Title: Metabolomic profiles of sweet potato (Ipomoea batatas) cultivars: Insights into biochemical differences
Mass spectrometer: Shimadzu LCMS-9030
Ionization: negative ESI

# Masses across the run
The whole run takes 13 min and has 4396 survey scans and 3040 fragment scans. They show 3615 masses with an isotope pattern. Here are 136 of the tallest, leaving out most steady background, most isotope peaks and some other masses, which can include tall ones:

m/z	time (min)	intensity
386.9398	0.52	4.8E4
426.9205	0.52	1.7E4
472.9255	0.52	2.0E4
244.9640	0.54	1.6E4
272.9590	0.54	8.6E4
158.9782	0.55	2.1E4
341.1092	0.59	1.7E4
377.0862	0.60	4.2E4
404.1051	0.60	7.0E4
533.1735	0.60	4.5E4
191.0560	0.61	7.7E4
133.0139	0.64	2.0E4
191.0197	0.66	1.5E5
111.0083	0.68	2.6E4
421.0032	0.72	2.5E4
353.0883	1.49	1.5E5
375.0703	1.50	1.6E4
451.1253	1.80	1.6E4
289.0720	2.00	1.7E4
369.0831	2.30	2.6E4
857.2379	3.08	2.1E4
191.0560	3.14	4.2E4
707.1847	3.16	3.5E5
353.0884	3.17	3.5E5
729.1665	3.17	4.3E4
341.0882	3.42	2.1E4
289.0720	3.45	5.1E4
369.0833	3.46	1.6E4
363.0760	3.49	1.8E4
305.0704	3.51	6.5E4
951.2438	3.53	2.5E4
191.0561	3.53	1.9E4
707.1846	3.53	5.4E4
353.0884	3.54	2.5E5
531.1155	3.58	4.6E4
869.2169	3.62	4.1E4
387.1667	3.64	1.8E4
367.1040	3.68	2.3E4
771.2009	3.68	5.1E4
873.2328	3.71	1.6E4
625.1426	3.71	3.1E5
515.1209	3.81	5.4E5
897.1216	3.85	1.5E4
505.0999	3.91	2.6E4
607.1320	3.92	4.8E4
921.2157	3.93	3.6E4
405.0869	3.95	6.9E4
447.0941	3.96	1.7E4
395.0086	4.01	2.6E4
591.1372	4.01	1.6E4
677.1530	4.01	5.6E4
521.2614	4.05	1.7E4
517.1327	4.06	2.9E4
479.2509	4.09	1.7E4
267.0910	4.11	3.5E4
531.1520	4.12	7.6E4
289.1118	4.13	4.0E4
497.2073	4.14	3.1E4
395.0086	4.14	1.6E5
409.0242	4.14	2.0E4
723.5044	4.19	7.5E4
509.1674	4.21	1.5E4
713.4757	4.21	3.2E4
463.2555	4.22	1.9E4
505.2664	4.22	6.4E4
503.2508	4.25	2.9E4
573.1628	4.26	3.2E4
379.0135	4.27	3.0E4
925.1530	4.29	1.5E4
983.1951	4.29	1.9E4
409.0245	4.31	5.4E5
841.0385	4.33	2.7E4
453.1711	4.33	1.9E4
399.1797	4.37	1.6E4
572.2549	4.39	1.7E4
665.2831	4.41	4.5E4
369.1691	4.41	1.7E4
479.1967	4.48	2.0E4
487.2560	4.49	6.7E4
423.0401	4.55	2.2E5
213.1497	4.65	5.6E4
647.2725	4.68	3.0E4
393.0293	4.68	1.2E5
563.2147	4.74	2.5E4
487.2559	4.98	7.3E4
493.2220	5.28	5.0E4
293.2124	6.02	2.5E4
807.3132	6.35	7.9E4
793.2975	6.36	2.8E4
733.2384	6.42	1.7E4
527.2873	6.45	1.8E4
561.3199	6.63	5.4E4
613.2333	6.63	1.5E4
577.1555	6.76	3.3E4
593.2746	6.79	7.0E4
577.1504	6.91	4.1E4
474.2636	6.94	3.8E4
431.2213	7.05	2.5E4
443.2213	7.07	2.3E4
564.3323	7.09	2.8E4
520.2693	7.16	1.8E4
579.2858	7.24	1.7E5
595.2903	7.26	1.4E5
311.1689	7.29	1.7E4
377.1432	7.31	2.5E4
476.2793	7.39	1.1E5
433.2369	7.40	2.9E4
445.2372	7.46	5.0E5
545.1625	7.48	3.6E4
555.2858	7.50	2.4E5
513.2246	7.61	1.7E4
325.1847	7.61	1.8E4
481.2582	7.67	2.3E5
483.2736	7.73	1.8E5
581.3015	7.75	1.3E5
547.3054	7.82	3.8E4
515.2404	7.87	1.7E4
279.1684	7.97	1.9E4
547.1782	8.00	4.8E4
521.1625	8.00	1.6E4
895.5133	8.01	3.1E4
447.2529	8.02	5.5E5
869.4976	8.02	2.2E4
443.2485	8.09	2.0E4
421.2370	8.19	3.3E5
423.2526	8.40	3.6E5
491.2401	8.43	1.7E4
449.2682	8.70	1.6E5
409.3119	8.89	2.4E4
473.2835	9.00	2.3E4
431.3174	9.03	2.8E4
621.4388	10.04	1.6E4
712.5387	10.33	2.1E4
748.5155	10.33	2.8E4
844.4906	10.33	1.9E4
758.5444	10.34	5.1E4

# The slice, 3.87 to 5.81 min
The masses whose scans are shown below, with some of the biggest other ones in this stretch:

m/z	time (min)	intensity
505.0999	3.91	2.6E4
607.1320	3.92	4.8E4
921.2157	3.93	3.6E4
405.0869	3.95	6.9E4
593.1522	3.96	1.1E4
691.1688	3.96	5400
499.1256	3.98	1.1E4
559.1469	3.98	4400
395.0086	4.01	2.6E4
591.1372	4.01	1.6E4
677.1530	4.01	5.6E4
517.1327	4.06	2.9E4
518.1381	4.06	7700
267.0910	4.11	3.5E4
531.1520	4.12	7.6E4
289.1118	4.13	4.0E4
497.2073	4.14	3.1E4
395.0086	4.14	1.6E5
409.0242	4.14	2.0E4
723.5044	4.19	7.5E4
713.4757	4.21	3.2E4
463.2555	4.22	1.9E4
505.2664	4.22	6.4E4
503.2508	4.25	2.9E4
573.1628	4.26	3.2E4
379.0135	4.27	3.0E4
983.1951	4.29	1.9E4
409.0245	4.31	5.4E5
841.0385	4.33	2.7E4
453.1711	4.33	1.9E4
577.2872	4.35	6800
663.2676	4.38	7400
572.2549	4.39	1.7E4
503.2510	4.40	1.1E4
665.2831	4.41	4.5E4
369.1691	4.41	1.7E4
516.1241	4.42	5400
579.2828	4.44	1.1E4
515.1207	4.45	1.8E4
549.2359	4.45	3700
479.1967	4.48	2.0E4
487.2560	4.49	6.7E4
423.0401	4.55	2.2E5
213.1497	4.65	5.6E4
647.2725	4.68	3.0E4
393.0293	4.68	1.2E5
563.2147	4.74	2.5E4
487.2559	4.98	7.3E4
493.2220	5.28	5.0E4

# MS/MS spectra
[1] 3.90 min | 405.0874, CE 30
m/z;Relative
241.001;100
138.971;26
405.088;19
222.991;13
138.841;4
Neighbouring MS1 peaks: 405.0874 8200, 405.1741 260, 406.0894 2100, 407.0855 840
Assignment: Ion C16H21O10S-, likely [M-H]- of C16H22O10S; structure open. Confidence 0.97.
Candidates for C16H22O10S [M-H]-, with the chance of each: C=CCc1ccc(OC2OC(COS(=O)(=O)O)C(O)C(O)C2O)c(OC)c1 (in silico) 6%; CC(=O)CCc1ccc(OC2OC(COS(=O)(=O)O)C(O)C(O)C2O)cc1 (in silico) 4%; other 90%
Peak formulas, by exact mass: m/z 138.971 C2H3O5S-; m/z 222.991 C6H7O7S- (C10H14O3 lost); m/z 241.001 C6H9O8S- (C10H12O2 lost); m/z 405.088 C16H21O10S- (precursor)

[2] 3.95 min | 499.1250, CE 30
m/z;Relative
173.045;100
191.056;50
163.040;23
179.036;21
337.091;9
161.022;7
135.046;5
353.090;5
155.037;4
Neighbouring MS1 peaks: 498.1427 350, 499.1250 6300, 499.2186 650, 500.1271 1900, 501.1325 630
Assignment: Ion C25H23O11-, likely [M-H]- of C25H24O11; structure open. Confidence 1.00. Class: Organooxygen compounds.
Candidates for C25H24O11 [M-H]-, with the chance of each: O=C(C=Cc1ccc(O)c(O)c1)OC1CC(O)(C(=O)O)CC(O)C1OC(=O)C=Cc1ccc(O)cc1 4%; O=C(C=Cc1cccc(O)c1)OC1CC(O)(C(=O)O)CC(O)C1OC(=O)C=Cc1ccc(O)c(O)c1 4%; O=C(C=Cc1ccc(O)cc1)OC1CC(O)(C(=O)O)CC(O)C1OC(=O)C=Cc1ccc(O)c(O)c1 (in silico) 4%; O=C(C=Cc1ccc(O)cc1)OC1CC(O)(C(=O)O)CC(OC(=O)C=Cc2ccc(O)c(O)c2)C1O 4%; other 84%
Peak formulas, by exact mass: m/z 135.046 C8H7O2-; m/z 163.040 C9H7O3-; m/z 173.045 C7H9O5-; m/z 179.036 C9H7O4-; m/z 191.056 C7H11O6-; m/z 337.091 C16H17O8- (C9H6O3 lost)

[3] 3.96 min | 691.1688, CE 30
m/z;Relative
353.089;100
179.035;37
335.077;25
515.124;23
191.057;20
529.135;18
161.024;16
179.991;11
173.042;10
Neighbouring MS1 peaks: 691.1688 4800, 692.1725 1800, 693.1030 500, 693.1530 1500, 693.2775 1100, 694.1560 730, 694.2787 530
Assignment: Ion C35H31O15-, likely [M-H]- of C35H32O15; structure open. Confidence 0.98. Class: Organooxygen compounds.
Candidates for C35H32O15 [M-H]-, with the chance of each: COc1cc(C=CC(=O)OC2C(OC(=O)C=Cc3ccc(O)c(O)c3)CC(O)(C(=O)O)CC2OC(=O)C=Cc2ccc(O)c(O)c2)ccc1O 21%; COC(=O)C1(O)CC(OC(=O)C=Cc2ccc(O)c(O)c2)C(OC(=O)C=Cc2ccc(O)c(O)c2)C(OC(=O)C=Cc2ccc(O)c(O)c2)C1 6%; COc1cc(C=CC(=O)OC2CC(O)(C(=O)O)CC(OC(=O)C=Cc3ccc(O)c(O)c3)C2OC(=O)C=Cc2ccc(O)c(O)c2)ccc1O (in silico) 6%; other 67%
Peak formulas, by exact mass: m/z 161.024 C9H5O3-; m/z 179.035 C9H7O4-; m/z 191.057 C7H11O6-; m/z 335.077 C16H15O8-; m/z 353.089 C16H17O9-; m/z 529.135 C26H25O12- (C9H6O3 lost)

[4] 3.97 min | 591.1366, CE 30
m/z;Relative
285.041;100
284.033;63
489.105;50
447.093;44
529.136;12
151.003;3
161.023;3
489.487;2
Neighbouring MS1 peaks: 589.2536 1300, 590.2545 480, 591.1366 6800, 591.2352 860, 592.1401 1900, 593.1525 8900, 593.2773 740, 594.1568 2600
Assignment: C27H28O15, [M-H]-: CC(O)(CC(=O)O)CC(=O)OCC1OC(Oc2c(-c3ccc(O)cc3)oc3cc(O)cc(O)c3c2=O)C(O)C(O)C1O or an isomer (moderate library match). Compound class: Saccharolipids.
Peak formulas, by exact mass: m/z 284.033 C15H8O6-•; m/z 285.041 C15H9O6-; m/z 447.093 C21H19O11- (C6H8O4 lost); m/z 489.105 C23H21O12- (C4H6O3 lost)

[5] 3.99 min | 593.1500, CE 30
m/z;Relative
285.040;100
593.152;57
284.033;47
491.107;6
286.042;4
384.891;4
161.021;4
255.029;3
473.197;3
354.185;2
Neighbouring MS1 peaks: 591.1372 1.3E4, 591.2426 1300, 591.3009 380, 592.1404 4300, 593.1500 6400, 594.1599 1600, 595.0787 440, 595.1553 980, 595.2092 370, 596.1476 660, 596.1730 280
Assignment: [M-H]- of C27H30O15; a weak lead is Veronicastroside, CC1OC(OC2C(Oc3cc(O)c4c(=O)cc(-c5ccc(O)c(O)c5)oc4c3)OC(CO)C(O)C2O)C(O)C(O)C1O or something close to it. Confidence 0.58.
Peak formulas, by exact mass: m/z 284.033 C15H8O6-•; m/z 285.040 C15H9O6-; m/z 593.152 C27H29O15- (precursor)

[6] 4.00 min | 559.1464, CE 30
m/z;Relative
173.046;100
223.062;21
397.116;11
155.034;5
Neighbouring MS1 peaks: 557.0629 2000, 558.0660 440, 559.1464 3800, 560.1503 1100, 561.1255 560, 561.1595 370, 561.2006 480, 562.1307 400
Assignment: [M-H]- of C27H28O13; probably 5-O-caffeoyl-4-O-sinapoylquinic acid, COc1cc(C=CC(=O)OC2C(O)CC(O)(C(=O)O)CC2OC(=O)C=Cc2ccc(O)c(O)c2)cc(OC)c1O or a near isomer. Confidence 0.72. Class: Organooxygen compounds.
Candidates for C27H28O13 [M-H]-, with the chance of each: 5-O-caffeoyl-4-O-sinapoylquinic acid, COc1cc(C=CC(=O)OC2C(O)CC(O)(C(=O)O)CC2OC(=O)C=Cc2ccc(O)c(O)c2)cc(OC)c1O 49%; other 51%
Peak formulas, by exact mass: m/z 173.046 C7H9O5-; m/z 223.062 C11H11O5-

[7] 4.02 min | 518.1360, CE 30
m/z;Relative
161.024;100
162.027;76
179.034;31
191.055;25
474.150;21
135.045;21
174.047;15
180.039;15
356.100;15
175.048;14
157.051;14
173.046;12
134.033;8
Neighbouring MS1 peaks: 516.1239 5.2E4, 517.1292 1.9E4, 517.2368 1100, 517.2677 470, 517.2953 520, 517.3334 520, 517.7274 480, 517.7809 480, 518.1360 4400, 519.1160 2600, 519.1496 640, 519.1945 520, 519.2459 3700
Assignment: No annotation.

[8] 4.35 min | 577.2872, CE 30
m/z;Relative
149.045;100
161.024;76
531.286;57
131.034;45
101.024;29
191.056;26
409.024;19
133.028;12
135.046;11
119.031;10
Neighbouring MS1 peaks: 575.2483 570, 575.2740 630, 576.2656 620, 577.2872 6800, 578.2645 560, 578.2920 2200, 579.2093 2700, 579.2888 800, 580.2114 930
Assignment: Ion formula probably C27H45O13-. The call may need more than this one scan. Confidence 0.70.
Peak formulas, by exact mass: m/z 101.024 C4H5O3-; m/z 131.034 C5H7O4-; m/z 135.046 C8H7O2-; m/z 149.045 C5H9O5-; m/z 161.024 C9H5O3-; m/z 191.056 C7H11O6-

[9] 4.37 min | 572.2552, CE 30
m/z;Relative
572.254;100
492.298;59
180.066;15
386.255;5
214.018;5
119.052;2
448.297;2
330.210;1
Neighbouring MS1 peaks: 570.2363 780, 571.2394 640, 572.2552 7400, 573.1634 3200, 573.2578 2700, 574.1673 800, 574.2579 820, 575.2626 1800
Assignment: Ion C27H42NO10S-, likely [M-H]- of C27H43NO10S; structure open. Confidence 0.77. Class: Carboxylic acids and derivatives.
Peak formulas, by exact mass: m/z 180.066 C9H10NO3-; m/z 214.018 C8H8NO4S-; m/z 386.255 C20H36NO6- (C7H6O4S lost); m/z 492.298 C27H42NO7- (SO3 lost); m/z 572.254 C27H42NO10S- (precursor)

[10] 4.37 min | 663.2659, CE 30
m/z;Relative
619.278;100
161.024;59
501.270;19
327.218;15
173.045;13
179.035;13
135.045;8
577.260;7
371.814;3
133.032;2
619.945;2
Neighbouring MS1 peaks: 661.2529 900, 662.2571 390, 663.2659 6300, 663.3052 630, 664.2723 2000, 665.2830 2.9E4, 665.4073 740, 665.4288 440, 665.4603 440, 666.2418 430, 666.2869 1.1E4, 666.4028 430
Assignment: Ion C33H43O14-, likely [M-H]- of C33H44O14; structure open. Confidence 0.72.
Peak formulas, by exact mass: m/z 135.045 C8H7O2-; m/z 161.024 C9H5O3-; m/z 173.045 C7H9O5-; m/z 179.035 C9H7O4-; m/z 327.218 C18H31O5-; m/z 619.278 C32H43O12- (CO2 lost)

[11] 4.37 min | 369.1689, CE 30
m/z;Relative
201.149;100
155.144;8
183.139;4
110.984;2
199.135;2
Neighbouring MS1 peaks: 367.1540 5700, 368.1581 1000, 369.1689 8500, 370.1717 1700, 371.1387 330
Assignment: Formula candidates: C15H30O8P- 0.67. The first would be C15H31O8P as [M-H]-. If C15H30O8P-: fragments: 201.149 C11H21O3-, 183.139 C11H19O2-, 155.144 C10H19O-.

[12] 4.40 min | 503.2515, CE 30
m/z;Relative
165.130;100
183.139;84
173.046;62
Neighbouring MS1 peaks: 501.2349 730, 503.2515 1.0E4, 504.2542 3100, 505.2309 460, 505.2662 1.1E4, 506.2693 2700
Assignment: Ion formula probably C24H39O11-. A better scan would help confirm this. Confidence 0.70.
Peak formulas, by exact mass: m/z 173.046 C7H9O5-; m/z 183.139 C11H19O2-

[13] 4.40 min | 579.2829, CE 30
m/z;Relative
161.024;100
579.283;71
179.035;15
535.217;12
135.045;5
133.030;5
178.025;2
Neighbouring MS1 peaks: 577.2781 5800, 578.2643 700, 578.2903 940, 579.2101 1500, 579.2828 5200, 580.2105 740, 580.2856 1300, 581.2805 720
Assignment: [M-H]- of C30H44O11; a weak lead is CC(C)C1(O)CCC2(C)C(OC3OC(COC(=O)C=Cc4ccc(O)c(O)c4)C(O)C(O)C3O)CCC(C)(O)C2C1 or something close to it. Confidence 0.51. Class: Prenol lipids.
Candidates for C30H44O11 [M-H]-, with the chance of each: CC(C)C1(O)CCC2(C)C(OC3OC(COC(=O)C=Cc4ccc(O)c(O)c4)C(O)C(O)C3O)CCC(C)(O)C2C1 32%; CC(C)C1CCC2(C)C(O)CCC(C)(O)C2C1OC1OC(COC(=O)C=Cc2ccc(O)c(O)c2)C(O)C(O)C1O (in silico) 4%; other 64%
Peak formulas, by exact mass: m/z 133.030 C8H5O2-; m/z 135.045 C8H7O2-; m/z 161.024 C9H5O3-; m/z 179.035 C9H7O4-; m/z 535.217 C27H35O11- (C3H8 lost); m/z 579.283 C30H43O11- (precursor)

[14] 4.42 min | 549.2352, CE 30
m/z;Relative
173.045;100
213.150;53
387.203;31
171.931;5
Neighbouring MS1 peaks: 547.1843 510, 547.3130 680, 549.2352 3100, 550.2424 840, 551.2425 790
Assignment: Ion C28H37O11-, likely [M-H]- of C28H38O11; structure open. Confidence 0.72.
Peak formulas, by exact mass: m/z 173.045 C7H9O5-; m/z 213.150 C12H21O3-; m/z 387.203 C19H31O8- (C9H6O3 lost)

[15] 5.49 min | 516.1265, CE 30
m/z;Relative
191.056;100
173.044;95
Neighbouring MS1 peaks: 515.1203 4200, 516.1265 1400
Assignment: Tentatively 3,4-di-O-caffeoylquinic acid, O=C(C=Cc1ccc(O)c(O)c1)OC1CC(O)(C(=O)O)CC(O)C1OC(=O)C=Cc1ccc(O)c(O)c1 (C25H24O12, [M-H]-). What was isolated is the M+1 isotope of that ion. Confidence 0.52.

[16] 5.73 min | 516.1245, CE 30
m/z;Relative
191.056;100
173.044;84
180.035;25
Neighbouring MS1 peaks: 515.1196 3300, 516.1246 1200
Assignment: The ion is C25H23O12-. What was isolated is the M+1 isotope of that ion.

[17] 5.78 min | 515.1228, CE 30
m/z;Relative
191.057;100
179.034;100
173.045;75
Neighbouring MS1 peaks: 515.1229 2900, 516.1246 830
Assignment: Tentatively 3,4-di-O-caffeoylquinic acid, O=C(C=Cc1ccc(O)c(O)c1)OC1CC(O)(C(=O)O)CC(O)C1OC(=O)C=Cc1ccc(O)c(O)c1 (C25H24O12, [M-H]-). Confidence 0.69. Class: Organooxygen compounds.
Candidates for C25H24O12 [M-H]-, with the chance of each: 3,4-di-O-caffeoylquinic acid, O=C(C=Cc1ccc(O)c(O)c1)OC1CC(O)(C(=O)O)CC(O)C1OC(=O)C=Cc1ccc(O)c(O)c1 69%; Isochlorogenic acid A, O=C(C=Cc1ccc(O)c(O)c1)OC1CC(O)(C(=O)O)CC(OC(=O)C=Cc2ccc(O)c(O)c2)C1O 5%; other 26%
Peak formulas, by exact mass: m/z 173.045 C7H9O5-; m/z 179.034 C9H7O4-; m/z 191.057 C7H11O6-

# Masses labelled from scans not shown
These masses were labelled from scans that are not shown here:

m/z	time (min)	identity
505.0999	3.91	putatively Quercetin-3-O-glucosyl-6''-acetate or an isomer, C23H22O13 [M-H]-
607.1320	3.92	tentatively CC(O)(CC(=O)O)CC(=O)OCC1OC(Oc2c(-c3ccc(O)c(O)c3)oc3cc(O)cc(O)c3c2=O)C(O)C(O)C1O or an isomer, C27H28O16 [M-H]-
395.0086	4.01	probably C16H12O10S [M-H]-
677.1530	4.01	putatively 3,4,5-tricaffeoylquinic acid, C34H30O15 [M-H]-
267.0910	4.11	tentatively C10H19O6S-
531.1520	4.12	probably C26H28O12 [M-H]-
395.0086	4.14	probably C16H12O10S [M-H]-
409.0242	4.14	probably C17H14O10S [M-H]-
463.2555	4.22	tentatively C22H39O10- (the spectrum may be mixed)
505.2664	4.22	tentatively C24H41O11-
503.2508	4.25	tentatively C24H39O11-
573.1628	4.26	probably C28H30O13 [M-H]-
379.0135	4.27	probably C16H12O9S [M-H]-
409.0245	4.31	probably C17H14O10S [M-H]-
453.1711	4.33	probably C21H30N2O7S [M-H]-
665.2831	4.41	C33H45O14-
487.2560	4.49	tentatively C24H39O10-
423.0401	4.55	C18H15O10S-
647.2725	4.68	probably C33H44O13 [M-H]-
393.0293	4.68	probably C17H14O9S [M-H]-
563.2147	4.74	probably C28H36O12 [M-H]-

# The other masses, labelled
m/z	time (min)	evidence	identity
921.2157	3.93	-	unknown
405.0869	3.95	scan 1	probably C16H22O10S [M-H]-
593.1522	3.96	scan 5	tentatively Veronicastroside or an isomer, C27H30O15 [M-H]-
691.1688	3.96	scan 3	probably C35H32O15 [M-H]-
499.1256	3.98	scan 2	probably C25H24O11 [M-H]-
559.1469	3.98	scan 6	likely 5-O-caffeoyl-4-O-sinapoylquinic acid or an isomer, C27H28O13 [M-H]-
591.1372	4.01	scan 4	tentatively CC(O)(CC(=O)O)CC(=O)OCC1OC(Oc2c(-c3ccc(O)cc3)oc3cc(O)cc(O)c3c2=O)C(O)C(O)C1O or an isomer, C27H28O15 [M-H]-
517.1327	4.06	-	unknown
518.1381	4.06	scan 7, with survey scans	probably an isotope peak of 517.1327
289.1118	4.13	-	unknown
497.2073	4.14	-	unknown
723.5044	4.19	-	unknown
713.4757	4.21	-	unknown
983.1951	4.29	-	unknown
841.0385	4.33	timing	probably [2M+Na-2H]- of the molecule that gives 409.0245 (C17H14O10S)
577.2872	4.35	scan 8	tentatively C27H45O13-
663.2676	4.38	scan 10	probably C33H44O14 [M-H]-
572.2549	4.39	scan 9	probably C27H43NO10S [M-H]-
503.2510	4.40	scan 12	tentatively C24H39O11-
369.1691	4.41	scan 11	unknown
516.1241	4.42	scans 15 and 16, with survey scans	probably an isotope peak of 515.1207
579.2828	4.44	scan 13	tentatively CC(C)C1(O)CCC2(C)C(OC3OC(COC(=O)C=Cc4ccc(O)c(O)c4)C(O)C(O)C3O)CCC(C)(O)C2C1 or an isomer, C30H44O11 [M-H]-
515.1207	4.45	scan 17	tentatively 3,4-di-O-caffeoylquinic acid, C25H24O12 [M-H]-
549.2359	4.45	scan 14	probably C28H38O11 [M-H]-
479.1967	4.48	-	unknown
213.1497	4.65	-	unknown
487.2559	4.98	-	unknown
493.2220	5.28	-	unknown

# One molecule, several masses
- At 4.31 min, 2 masses probably come from one molecule, C17H14O10S: 409.0245 [M-H]- and 841.0385 [2M+Na-2H]-.